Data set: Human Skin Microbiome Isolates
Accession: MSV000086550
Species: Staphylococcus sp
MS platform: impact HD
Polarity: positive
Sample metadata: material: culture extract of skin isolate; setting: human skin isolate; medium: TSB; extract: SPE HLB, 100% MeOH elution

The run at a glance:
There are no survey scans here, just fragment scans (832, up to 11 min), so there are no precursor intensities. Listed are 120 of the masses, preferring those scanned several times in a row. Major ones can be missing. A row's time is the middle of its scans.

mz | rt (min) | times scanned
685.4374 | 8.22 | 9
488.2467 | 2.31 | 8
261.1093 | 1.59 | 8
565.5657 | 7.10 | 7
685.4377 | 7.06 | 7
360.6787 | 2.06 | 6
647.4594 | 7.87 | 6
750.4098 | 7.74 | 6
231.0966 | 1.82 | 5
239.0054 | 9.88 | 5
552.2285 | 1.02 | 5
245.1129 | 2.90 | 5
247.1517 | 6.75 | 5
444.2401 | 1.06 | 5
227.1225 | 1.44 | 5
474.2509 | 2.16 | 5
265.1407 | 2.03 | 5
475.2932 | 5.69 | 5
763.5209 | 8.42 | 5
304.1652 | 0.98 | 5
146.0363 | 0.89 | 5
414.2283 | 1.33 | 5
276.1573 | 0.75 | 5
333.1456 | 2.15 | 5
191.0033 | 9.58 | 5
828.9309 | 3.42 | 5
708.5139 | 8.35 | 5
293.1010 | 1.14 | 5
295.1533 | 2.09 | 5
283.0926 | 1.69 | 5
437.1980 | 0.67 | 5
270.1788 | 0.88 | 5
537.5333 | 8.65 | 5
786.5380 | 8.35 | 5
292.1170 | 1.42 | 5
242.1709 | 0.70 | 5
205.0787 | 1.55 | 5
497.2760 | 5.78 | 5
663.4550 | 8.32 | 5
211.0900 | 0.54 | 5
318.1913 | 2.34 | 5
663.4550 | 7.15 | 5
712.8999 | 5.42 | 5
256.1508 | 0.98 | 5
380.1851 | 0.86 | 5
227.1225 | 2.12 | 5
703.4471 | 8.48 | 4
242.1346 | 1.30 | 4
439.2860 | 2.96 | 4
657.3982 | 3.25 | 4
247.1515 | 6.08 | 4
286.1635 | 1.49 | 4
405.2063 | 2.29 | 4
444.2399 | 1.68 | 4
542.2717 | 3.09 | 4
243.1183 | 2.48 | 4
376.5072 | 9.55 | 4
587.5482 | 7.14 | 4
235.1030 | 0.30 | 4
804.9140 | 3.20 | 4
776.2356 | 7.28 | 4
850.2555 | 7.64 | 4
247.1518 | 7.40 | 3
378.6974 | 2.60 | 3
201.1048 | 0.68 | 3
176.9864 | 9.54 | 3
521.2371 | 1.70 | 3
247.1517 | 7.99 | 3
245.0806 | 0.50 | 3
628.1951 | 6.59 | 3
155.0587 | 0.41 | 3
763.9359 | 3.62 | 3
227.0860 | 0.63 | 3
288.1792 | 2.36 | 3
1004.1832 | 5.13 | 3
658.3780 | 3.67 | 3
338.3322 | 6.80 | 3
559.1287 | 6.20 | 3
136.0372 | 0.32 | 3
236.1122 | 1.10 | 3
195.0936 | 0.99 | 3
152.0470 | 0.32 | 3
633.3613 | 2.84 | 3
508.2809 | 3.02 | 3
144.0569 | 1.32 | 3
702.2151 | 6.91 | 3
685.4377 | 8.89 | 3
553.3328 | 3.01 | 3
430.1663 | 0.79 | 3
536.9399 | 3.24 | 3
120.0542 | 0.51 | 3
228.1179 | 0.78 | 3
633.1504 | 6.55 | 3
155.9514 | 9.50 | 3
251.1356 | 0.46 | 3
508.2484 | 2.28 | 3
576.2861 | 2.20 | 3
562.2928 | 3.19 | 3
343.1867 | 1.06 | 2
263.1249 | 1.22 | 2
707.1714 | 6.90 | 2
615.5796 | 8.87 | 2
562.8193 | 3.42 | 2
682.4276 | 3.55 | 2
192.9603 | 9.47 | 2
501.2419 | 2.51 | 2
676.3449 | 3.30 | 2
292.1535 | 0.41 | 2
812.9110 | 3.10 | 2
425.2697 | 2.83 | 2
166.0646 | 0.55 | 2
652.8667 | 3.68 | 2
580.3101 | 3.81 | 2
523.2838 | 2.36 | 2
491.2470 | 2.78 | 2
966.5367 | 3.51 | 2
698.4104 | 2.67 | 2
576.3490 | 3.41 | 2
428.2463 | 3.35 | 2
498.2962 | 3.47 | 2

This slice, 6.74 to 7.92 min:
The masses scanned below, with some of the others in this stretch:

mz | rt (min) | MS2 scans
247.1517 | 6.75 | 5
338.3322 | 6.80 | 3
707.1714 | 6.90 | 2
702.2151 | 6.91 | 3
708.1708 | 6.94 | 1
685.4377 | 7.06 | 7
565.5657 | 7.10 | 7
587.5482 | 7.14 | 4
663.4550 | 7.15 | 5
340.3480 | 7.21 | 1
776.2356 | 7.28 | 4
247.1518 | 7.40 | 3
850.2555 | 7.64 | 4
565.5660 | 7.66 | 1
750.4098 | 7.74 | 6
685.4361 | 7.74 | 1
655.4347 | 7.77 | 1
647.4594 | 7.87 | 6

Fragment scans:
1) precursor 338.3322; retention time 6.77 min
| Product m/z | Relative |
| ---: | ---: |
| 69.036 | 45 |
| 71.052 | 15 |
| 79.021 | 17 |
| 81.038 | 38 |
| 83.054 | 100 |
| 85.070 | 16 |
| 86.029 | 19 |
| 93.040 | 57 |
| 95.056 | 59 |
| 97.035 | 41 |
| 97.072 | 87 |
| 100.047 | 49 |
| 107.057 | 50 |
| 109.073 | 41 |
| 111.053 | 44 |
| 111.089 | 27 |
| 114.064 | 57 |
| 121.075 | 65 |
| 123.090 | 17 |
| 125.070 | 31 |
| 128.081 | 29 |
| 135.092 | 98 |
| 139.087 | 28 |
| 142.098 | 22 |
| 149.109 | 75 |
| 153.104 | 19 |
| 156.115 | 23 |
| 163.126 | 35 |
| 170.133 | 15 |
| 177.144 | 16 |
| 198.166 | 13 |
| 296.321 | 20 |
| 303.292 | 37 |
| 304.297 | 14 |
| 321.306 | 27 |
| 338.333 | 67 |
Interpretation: Mass differences fit NH3 to 321.306, C2H2O to 296.321. Small ions: 135.092 C8H11N2+, 128.081 C5H10N3O+. No confident formula. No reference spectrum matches.

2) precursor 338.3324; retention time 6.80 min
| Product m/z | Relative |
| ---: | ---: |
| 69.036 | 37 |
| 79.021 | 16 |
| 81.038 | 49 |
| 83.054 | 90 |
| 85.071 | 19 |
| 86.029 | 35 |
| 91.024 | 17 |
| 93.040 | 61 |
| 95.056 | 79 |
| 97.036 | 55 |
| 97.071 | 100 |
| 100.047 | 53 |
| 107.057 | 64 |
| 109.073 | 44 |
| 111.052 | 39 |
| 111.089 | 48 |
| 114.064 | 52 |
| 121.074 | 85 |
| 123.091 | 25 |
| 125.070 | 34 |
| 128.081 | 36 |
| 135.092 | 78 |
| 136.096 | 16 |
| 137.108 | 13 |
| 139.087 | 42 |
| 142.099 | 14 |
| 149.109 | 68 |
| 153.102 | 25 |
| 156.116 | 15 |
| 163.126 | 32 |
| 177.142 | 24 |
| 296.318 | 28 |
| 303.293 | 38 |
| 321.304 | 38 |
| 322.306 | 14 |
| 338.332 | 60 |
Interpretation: Mass differences fit NH3 to 321.304. Small ions: 137.108 C8H13N2+, 135.092 C8H11N2+, 123.091 C7H11N2+. No confident formula. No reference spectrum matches.

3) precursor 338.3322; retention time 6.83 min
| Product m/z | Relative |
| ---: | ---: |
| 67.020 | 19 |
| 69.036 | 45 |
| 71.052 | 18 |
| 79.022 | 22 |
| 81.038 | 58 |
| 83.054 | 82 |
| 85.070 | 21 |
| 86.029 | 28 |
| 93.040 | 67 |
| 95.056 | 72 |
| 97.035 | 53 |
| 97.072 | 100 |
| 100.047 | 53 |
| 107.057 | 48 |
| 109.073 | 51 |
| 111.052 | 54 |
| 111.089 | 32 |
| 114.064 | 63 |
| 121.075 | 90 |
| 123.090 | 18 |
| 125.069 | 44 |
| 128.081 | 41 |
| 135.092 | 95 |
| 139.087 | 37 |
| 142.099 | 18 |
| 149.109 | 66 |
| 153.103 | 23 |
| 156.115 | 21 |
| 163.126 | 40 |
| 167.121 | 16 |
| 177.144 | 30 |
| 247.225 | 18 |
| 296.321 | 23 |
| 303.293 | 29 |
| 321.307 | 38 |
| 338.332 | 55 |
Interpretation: Mass differences fit C2H2O to 296.321. Small ions: 135.092 C8H11N2+, 128.081 C5H10N3O+. No confident formula. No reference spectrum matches.

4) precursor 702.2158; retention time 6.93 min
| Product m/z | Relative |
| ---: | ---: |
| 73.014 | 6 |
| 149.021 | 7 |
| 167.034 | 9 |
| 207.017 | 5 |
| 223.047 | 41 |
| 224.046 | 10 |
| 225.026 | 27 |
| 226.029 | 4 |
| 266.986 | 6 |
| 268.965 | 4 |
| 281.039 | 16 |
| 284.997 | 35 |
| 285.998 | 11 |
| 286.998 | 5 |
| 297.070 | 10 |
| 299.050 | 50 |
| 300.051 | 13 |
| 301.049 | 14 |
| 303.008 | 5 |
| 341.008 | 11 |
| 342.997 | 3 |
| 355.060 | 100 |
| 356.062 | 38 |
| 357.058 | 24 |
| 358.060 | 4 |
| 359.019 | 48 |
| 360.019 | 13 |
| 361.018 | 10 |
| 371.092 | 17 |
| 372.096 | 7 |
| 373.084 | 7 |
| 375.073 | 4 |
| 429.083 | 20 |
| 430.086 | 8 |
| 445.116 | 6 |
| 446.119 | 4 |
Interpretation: Ranked ion formulas (unconfirmed): C32H36N3O15+ 0.28. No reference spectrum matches.

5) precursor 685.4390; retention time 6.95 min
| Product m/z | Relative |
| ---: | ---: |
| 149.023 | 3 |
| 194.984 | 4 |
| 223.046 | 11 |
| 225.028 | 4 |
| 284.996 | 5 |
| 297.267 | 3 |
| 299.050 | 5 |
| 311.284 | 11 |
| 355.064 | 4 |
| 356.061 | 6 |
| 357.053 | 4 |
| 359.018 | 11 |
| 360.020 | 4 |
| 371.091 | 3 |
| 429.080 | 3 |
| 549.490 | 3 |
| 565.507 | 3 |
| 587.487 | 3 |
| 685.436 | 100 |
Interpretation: Best ion formula, uncertain: C42H63NaO4P+. This ion alone may not settle the call.

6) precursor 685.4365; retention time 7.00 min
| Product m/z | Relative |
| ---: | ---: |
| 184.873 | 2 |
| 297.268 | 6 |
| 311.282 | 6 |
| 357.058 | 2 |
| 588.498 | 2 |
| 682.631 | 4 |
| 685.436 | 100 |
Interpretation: Ion formula C42H63NaO4P+; adduct and structure open. This ion alone may not settle the call.

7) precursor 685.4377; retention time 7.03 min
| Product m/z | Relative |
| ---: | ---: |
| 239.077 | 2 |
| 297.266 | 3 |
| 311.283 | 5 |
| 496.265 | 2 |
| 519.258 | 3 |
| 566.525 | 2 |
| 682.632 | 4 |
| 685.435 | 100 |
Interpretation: Best ion formula, uncertain: C37H67O7P2+. This scan alone may not settle the call.

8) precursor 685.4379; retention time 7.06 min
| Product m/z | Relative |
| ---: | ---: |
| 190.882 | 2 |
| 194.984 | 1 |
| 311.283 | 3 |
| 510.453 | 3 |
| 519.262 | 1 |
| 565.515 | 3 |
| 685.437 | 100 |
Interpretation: Best ion formula, uncertain: C37H67O7P2+. This scan alone may not settle the call.

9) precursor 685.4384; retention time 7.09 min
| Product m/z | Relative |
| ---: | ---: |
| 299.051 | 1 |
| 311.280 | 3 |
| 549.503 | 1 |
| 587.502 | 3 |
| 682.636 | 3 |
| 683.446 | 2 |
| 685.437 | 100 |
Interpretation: Best ion formula, uncertain: C37H67O7P2+. This scan alone may not settle the call.

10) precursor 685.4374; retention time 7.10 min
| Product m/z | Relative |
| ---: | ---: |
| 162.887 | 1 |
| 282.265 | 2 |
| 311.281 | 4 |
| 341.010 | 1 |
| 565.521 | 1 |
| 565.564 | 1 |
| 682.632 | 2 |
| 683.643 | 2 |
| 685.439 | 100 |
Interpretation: Best ion formula, uncertain: C37H67O7P2+. This scan alone may not settle the call.

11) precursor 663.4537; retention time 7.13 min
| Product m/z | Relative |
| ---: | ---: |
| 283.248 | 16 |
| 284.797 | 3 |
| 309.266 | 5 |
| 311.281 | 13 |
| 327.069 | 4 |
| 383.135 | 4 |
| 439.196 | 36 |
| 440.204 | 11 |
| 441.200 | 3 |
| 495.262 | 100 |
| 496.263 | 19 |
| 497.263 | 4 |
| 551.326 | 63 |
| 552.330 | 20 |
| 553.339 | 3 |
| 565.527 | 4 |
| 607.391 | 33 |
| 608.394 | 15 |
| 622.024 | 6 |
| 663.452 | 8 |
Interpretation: Ion formula C42H64O4P+; adduct and structure open. This scan alone may not settle the call.

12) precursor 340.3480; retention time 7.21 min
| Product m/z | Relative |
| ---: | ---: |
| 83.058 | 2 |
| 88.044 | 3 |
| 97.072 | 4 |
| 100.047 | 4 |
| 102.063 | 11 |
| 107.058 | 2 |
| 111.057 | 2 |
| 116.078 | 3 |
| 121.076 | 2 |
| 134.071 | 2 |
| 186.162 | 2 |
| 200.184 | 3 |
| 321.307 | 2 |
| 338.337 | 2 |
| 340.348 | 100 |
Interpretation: Small ions: 134.071 C7H8N3+, 121.076 C7H9N2+. No confident formula. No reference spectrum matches.

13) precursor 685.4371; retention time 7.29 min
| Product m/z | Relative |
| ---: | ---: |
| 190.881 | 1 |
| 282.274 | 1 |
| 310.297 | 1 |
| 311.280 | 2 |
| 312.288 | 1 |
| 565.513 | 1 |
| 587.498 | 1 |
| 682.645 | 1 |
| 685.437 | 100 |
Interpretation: Best ion formula, uncertain: C37H67O7P2+. This scan alone may not settle the call.

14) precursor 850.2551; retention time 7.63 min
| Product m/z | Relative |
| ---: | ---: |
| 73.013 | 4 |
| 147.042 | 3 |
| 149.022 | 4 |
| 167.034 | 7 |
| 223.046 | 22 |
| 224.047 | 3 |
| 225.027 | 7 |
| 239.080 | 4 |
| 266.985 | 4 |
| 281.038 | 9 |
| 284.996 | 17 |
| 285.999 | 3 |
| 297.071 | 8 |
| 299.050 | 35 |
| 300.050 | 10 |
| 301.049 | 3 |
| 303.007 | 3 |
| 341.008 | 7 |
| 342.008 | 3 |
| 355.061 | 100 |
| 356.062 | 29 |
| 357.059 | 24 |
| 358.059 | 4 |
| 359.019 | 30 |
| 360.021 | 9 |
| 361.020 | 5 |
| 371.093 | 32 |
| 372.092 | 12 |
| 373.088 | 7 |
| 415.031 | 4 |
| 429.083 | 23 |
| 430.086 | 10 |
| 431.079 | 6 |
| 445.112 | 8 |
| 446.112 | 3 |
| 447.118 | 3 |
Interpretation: Best ion formula, uncertain: C42H44NO18+. This ion alone may not settle the call. Estimated probability 0.78.
Annotated peaks:
  149.022 C8H5O3+
  167.034 C8H7O4+
  284.996 C6H7NO12+•
  300.050 C15H10NO6+
  361.020 C16H9O10+
  372.092 C15H18NO10+
  429.083 C24H15NO7+•
  445.112 C22H21O10+

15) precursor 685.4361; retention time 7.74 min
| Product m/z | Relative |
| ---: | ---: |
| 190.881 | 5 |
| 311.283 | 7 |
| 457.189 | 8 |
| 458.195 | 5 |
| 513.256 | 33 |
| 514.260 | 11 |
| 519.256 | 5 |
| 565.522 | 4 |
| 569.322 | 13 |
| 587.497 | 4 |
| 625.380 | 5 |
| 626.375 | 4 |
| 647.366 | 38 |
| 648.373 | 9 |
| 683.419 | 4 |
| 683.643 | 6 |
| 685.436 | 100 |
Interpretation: Best ion formula, uncertain: C42H63NaO4P+. This ion alone may not settle the call.

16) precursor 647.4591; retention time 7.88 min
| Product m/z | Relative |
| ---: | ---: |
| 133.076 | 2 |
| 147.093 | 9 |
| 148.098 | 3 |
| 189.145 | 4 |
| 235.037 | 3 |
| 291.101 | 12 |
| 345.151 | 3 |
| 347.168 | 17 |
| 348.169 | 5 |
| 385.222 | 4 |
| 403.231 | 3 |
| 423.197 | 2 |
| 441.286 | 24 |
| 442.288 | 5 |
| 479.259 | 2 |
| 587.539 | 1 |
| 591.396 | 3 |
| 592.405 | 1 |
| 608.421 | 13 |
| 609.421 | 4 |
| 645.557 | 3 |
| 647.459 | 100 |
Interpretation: Mass differences fit C4H8 to 591.396. Small ions: 133.076 C8H9N2+. No confident formula. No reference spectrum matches.

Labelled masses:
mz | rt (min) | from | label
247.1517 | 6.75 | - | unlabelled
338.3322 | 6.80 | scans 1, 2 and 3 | unlabelled
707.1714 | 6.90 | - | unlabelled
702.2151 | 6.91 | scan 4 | unlabelled
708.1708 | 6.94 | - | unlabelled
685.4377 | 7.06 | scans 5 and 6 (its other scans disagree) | tentatively C42H63NaO4P+
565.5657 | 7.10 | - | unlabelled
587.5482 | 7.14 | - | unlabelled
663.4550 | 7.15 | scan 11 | probably C42H64O4P+
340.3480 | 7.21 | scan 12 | unlabelled
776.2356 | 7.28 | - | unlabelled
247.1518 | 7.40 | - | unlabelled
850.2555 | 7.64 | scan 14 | tentatively C42H44NO18+
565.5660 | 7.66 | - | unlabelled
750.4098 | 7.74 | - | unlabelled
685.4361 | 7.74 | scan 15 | tentatively C42H63NaO4P+
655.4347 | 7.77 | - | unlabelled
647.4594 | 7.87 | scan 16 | unlabelled